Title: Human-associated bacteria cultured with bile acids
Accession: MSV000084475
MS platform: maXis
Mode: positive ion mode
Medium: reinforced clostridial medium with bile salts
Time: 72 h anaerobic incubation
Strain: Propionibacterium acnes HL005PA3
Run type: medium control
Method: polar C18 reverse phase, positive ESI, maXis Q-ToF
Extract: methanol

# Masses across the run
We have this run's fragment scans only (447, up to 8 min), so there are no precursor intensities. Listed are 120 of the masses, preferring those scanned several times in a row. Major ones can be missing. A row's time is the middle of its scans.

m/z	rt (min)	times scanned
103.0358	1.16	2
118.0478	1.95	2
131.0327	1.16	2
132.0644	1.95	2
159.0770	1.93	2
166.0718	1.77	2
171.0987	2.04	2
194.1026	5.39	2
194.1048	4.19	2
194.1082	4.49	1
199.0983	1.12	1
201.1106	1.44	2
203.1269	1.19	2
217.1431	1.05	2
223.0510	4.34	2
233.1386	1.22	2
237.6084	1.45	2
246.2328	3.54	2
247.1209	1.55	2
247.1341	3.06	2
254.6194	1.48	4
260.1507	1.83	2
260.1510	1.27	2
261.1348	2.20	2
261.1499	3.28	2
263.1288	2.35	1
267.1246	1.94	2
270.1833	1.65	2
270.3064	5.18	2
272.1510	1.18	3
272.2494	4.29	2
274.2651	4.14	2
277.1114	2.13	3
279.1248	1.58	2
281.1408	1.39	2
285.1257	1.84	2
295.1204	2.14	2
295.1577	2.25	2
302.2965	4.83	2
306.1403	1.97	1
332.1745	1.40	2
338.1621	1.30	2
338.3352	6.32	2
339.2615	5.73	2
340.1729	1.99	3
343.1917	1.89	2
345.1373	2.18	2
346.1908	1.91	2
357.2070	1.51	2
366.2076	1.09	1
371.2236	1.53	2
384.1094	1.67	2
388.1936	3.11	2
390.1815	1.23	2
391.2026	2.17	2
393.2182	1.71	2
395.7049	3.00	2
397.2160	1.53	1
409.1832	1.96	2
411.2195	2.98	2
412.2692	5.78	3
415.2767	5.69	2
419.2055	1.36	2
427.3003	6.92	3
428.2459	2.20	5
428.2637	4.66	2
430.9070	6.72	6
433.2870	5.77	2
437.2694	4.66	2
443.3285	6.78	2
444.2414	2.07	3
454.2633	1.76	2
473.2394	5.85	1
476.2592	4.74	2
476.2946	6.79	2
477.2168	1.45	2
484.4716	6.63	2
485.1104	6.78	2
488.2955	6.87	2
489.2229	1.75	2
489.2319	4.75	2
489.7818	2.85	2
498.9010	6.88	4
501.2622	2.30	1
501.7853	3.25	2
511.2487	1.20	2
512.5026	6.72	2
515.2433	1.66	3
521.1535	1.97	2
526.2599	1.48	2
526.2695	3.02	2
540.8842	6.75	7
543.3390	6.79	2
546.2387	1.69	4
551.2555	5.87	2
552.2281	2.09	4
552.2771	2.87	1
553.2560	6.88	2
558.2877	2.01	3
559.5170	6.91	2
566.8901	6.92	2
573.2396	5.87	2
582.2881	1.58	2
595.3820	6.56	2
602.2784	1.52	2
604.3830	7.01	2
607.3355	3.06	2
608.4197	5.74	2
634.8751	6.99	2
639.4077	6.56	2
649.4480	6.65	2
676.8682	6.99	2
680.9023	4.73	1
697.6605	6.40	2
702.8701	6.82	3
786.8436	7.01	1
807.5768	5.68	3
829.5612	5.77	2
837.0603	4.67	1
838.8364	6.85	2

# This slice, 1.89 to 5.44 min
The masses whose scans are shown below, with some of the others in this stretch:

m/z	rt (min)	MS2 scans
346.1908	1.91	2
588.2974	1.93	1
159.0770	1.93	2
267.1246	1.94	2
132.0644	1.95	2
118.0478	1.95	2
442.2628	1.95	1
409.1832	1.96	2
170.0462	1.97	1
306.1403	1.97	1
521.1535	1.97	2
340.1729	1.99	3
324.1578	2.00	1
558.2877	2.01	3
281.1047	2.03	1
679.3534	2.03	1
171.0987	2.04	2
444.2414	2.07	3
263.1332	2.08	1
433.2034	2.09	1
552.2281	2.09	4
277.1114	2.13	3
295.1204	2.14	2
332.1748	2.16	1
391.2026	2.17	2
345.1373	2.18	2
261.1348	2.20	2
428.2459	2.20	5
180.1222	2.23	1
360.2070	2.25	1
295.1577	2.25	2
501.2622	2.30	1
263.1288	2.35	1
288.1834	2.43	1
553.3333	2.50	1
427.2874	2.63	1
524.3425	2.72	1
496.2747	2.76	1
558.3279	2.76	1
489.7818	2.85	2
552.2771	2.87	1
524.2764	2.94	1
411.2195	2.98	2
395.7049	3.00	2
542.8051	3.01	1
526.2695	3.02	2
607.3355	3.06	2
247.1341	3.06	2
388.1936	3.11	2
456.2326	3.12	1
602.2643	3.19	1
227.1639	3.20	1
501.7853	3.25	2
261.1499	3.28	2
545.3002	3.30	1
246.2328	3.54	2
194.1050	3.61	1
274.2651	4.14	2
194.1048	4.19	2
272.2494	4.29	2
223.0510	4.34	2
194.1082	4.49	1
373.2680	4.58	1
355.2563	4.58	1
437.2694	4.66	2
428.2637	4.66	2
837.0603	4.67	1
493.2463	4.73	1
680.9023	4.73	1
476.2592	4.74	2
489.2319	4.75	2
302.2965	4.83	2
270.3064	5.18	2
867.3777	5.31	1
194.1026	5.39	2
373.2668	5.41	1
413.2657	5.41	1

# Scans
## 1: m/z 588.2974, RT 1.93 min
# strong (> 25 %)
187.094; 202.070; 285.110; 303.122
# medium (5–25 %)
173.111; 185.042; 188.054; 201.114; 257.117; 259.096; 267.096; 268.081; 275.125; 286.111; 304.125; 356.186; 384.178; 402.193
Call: Ion formula probably C24H42N7O10+. A better scan would help confirm this. (p = 0.71).
Fragment ions:
- 201.114: C11H13N4+
- 202.070: C8H12NO5+
- 257.117: C16H17O3+
- 303.122: C17H19O5+

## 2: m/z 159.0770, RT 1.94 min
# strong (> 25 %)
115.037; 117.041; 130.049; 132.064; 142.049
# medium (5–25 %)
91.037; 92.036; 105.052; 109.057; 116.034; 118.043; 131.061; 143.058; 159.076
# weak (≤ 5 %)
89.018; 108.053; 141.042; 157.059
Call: Mass differences fit NH3 to 142.049. Small ions: 142.049 C6H8NO3+, 116.034 C4H6NO3+. No formula scored well. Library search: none.

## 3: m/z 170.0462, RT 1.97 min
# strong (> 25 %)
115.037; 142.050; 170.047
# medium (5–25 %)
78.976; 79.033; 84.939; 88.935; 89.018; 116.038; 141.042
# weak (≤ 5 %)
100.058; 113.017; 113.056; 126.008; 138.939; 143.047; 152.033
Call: Mass differences fit CO to 142.050. Small ions: 142.050 C6H8NO3+. No formula scored well. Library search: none.

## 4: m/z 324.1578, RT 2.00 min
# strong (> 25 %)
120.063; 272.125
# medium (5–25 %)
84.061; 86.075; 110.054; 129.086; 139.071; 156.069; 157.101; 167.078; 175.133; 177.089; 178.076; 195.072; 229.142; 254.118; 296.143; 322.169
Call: Ion formula probably C20H22NO3+. A better scan would help confirm this. Some main peaks are unassigned, so the spectrum may be mixed.

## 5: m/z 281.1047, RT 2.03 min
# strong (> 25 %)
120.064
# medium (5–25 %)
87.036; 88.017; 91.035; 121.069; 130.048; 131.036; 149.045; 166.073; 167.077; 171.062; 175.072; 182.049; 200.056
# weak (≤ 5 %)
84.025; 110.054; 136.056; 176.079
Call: Reads as magnesium adduct ion (MgC11H19N3O2S+). (p = 0.56)

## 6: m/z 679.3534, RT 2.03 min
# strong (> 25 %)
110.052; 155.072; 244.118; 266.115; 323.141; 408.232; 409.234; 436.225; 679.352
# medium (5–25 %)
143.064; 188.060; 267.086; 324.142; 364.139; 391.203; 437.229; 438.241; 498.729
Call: Ion formula probably C29H47N10O9+. A better scan would help confirm this. (p = 0.67).
Fragment ions:
- 155.072: C11H9N+•
- 266.115: C13H12N7+
- 679.352: precursor
Structure candidates for C29H46N10O9 [M+H]+, most likely first:
- CC(C)CC(NC(=O)CNC(=O)C(CCC(N)=O)NC(=O)C(N)Cc1cnc[nH]1)C(=O)N1CCCC1C(=O)NC(CCC(N)=O)C(=O)O (0.25)
- CC(NC(=O)C(NC(=O)C(Cc1cnc[nH]1)NC(=O)C(N)CCC(N)=O)C(C)C)C(=O)N1CCCC1C(=O)NC(CCC(N)=O)C(=O)O (in silico) (0.04)
- not listed (0.71)

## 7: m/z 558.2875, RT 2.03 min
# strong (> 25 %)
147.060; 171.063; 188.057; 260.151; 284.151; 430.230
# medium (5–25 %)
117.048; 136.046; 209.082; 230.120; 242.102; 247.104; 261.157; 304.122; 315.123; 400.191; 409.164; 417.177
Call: Ion C23H40N7O9+, likely [M+H]+ of C23H39N7O9; structure open. A better scan would help confirm this. (p = 0.88).
Fragment ions:
- 188.057: C8H6N5O+
- 242.102: C11H16NO5+
- 247.104: C8H15N4O5+
- 260.151: C13H18N5O+
- 284.151: C15H18N5O+
- 417.177: C20H25N4O6+
- 430.230: C18H32N5O7+

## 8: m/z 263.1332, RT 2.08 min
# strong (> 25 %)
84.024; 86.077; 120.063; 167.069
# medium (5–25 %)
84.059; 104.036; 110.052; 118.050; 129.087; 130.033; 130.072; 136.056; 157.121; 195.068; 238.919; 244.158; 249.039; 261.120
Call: Small ions: 118.050 C4H8NO3+. No formula scored well. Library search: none.

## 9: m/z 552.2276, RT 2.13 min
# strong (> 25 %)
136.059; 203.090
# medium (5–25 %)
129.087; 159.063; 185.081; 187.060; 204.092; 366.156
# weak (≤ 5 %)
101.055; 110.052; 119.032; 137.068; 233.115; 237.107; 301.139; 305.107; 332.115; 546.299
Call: Ion formula probably C23H38NO14+. A better scan would help confirm this.

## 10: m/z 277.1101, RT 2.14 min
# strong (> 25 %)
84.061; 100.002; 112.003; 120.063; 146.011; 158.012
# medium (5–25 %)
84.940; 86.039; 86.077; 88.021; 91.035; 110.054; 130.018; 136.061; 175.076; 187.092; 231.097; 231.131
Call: No formula scored well. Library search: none.

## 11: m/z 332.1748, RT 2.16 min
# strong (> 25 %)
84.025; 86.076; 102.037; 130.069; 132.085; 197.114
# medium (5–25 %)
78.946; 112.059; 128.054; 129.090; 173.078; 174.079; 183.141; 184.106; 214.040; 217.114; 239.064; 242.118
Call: No formula scored well. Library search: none.

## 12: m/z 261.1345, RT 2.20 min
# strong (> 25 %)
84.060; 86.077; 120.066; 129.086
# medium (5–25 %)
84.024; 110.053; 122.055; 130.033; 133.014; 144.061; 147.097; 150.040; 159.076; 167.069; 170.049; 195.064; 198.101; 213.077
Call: No formula scored well. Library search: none.

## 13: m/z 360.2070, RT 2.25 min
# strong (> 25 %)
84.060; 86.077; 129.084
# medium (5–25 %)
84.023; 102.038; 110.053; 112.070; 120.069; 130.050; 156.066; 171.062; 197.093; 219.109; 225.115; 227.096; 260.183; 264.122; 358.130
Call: Small ions: 156.066 C7H10NO3+, 130.050 C5H8NO3+. No formula scored well. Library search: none.

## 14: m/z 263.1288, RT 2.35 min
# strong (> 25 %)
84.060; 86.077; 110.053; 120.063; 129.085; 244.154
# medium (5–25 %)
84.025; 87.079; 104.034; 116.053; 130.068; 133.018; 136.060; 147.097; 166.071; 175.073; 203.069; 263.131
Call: No formula scored well. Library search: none.

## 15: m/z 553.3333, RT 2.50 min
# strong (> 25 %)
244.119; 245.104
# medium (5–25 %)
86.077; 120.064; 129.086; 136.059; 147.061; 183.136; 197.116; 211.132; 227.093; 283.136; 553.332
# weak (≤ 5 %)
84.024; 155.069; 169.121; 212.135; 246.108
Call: Ion C26H45N6O7+, likely [M+H]+ of C26H44N6O7; structure open. A better scan would help confirm this. (p = 0.84).
Fragment ions:
- 183.136: C7H15N6+
- 211.132: C12H19O3+
- 227.093: C12H11N4O+
- 245.104: C12H13N4O2+
- 283.136: C7H19N6O6+
- 553.332: precursor

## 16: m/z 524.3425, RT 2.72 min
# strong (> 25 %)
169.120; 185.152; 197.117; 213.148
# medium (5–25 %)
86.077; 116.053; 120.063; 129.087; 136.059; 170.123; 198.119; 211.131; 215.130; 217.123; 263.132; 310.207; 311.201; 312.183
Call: Composition C26H46N5O6+; not identified further. A better scan would help confirm this. (p = 0.91).
Fragment ions:
- 197.117: C11H17O3+
- 213.148: C12H21O3+
- 217.123: C14H17O2+
- 310.207: C11H28N5O5+

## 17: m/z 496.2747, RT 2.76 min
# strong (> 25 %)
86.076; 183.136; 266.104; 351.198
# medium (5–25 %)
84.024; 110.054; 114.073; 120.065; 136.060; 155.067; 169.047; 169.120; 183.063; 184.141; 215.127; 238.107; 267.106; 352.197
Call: Ion formula probably C23H38N5O7+. A better scan would help confirm this. (p = 0.69).
Fragment ions:
- 120.065: C4H10NO3+
- 136.060: C4H10NO4+
- 155.067: C3H11N2O5+
- 183.063: C7H9N3O3+•
- 215.127: C11H19O4+
- 238.107: C12H16NO4+
- 266.104: C14H12N5O+
- 352.197: C16H26N5O4+

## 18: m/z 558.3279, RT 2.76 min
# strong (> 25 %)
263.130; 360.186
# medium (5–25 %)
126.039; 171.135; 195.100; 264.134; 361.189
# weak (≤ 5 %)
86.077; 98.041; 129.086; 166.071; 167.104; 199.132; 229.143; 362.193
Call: Tentatively CC(C)C(N)C(=O)NC(C(=O)N1CCCC1C(=O)N1CCCC1C(=O)NC(Cc1ccccc1)C(=O)O)C(C)C or a related isomer (C29H43N5O6, [M+H]+). A better scan would help confirm this. (p = 0.60).
Fragment ions:
- 126.039: C2H8NO5+
- 263.130: C16H15N4+
- 360.186: C14H26N5O6+

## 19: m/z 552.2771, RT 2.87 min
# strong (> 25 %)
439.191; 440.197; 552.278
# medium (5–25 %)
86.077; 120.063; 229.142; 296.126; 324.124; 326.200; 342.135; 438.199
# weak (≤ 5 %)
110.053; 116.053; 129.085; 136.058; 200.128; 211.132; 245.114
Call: Ion formula probably C27H39N5NaO6+. A better scan would help confirm this.

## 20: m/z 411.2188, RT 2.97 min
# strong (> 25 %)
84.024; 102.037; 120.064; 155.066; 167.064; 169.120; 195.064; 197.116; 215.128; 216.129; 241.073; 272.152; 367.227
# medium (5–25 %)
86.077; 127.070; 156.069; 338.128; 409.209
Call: Ion C23H28FN4O2+, likely [M+H]+ of C23H27FN4O2; structure open. A better scan would help confirm this. (p = 0.82).
Fragment ions:
- 84.024: C4H3FN+
- 197.116: C9H15N3O2+•
- 215.128: C12H15N4+
- 241.073: C12H9N4O2+
- 272.152: C16H20N2O2+•
- 338.128: C19H17FN3O2+ loss of C4H11N
- 367.227: C22H28FN4+ loss of CO2
Structure candidates for C23H27FN4O2 [M+H]+, most likely first:
- Famitinib, CCN(CC)CCN1CCc2[nH]c(C=C3C(=O)Nc4ccc(F)cc43)c(C)c2C1=O (0.37)
- not listed (0.63)

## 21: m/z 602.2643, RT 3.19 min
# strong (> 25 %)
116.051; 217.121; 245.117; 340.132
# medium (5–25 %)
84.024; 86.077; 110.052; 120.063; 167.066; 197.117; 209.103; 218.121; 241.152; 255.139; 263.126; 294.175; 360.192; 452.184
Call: Ion C29H40N5O7S+, likely [M+H]+ of C29H39N5O7S; structure open. A better scan would help confirm this. (p = 0.92).
Fragment ions:
- 167.066: C4H11N2O5+
- 197.117: C11H17O3+
- 218.121: C10H20NO2S+
- 241.152: C7H21N4O5+
- 245.117: C15H17O3+
- 294.175: C14H24N5S+
- 340.132: C15H22N3O4S+
Structure candidates for C29H39N5O7S [M+H]+, most likely first:
- CSCCC(NC(=O)C1CCC(=O)N1)C(=O)N1CCCC1C(=O)NC(Cc1ccccc1)C(=O)N1CCCC1C(=O)O (in silico) (0.20)
- not listed (0.80)

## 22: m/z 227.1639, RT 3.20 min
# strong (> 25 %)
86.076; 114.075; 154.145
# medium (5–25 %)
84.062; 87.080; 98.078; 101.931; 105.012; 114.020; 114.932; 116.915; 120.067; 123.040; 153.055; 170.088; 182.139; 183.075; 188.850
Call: No formula scored well. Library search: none.

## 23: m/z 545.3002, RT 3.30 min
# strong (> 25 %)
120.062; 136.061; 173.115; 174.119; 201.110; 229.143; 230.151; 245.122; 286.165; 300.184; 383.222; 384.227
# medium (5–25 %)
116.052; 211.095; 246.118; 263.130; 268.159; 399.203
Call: Formula candidates: C25H45N4O7S+, score 0.11. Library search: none.

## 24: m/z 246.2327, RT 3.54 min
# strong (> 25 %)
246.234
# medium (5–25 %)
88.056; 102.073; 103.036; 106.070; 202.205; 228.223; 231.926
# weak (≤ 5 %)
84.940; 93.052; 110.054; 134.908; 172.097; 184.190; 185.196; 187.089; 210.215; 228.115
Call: Mass differences fit H2O to 228.223. No formula scored well. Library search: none.

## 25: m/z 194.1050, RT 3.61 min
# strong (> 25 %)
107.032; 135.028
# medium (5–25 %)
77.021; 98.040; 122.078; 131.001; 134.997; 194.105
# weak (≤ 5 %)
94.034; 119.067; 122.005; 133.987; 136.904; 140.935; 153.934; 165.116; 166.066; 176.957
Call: Ion formula probably C8H12N5O+. A better scan would help confirm this. Some main peaks are unassigned, so the spectrum may be mixed.

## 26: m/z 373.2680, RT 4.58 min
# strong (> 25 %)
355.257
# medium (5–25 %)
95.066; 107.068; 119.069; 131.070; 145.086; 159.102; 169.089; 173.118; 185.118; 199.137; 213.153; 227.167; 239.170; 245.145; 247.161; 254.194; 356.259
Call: Mass differences fit H2O to 355.257. Small ions: 173.118 C9H17O3+, 119.069 C5H11O3+. Formula candidates: C19H37N2O5+, score 0.44. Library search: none.

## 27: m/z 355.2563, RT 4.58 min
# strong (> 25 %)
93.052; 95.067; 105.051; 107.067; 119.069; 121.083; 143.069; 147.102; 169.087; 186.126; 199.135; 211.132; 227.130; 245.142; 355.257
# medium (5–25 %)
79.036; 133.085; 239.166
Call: Small ions: 147.102 C7H15O3+, 119.069 C5H11O3+. No formula scored well. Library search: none.

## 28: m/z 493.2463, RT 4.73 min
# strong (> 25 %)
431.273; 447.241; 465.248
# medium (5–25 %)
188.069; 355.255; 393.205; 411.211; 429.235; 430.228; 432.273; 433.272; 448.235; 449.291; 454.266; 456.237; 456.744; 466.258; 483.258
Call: Ion formula probably C27H33N4O5+. A better scan would help confirm this. (p = 0.77).
Fragment ions:
- 447.241: C26H31N4O3+ loss of CH2O2
- 465.248: C26H33N4O4+ loss of CO

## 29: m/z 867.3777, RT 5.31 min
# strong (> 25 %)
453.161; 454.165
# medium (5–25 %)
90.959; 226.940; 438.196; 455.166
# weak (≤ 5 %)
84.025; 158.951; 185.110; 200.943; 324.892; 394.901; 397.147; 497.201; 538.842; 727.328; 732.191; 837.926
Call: Ion formula probably C44H60NaO16+. (p = 0.56)

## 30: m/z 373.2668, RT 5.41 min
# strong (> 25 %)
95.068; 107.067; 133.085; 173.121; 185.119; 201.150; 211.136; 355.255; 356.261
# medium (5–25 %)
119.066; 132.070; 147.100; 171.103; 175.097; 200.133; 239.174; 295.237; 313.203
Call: Mass differences fit H2O to 355.255. No formula scored well. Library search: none.

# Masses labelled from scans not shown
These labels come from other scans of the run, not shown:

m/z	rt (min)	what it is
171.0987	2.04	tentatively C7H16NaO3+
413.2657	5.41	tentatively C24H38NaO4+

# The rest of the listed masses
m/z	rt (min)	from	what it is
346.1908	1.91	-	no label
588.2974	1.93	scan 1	tentatively C24H42N7O10+
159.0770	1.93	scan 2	no label
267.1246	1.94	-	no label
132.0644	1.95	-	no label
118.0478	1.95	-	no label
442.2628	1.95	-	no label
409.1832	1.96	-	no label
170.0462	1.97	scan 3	no label
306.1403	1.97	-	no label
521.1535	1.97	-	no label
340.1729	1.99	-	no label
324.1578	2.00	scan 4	tentatively C20H22NO3+ (the spectrum may be mixed)
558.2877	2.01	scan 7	probably C23H39N7O9 [M+H]+
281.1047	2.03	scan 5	probably a magnesium adduct ion
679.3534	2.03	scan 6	tentatively C29H47N10O9+
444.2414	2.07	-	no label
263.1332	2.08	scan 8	no label
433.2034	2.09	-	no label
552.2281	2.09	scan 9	tentatively C23H38NO14+
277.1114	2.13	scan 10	no label
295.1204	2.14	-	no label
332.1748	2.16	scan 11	no label
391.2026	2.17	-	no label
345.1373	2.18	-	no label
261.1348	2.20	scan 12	no label
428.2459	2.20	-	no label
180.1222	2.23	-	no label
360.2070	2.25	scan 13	no label
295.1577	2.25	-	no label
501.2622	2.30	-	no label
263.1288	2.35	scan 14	no label
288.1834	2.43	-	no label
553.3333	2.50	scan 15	probably C26H44N6O7 [M+H]+
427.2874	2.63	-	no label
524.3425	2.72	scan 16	probably C26H46N5O6+
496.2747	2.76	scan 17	tentatively C23H38N5O7+
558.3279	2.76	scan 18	tentatively CC(C)C(N)C(=O)NC(C(=O)N1CCCC1C(=O)N1CCCC1C(=O)NC(Cc1ccccc1)C(=O)O)C(C)C or an isomer, C29H43N5O6 [M+H]+
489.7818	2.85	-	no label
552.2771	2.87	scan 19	tentatively C27H39N5NaO6+
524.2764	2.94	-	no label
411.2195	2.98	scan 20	probably C23H27FN4O2 [M+H]+
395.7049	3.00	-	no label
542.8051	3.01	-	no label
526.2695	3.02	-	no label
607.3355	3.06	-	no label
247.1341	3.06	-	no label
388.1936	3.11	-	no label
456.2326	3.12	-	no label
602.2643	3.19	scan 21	probably C29H39N5O7S [M+H]+
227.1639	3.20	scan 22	no label
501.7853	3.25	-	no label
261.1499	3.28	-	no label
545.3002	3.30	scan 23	no label
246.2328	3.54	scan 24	no label
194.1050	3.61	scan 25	tentatively C8H12N5O+ (the spectrum may be mixed)
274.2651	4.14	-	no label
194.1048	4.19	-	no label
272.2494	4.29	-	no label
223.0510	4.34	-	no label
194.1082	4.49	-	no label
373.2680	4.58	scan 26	no label
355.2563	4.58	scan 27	no label
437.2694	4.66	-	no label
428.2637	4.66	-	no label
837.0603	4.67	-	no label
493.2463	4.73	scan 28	tentatively C27H33N4O5+
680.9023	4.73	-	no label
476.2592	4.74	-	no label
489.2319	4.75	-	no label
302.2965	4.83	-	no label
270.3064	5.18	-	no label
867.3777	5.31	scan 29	tentatively C44H60NaO16+
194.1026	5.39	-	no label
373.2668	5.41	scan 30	no label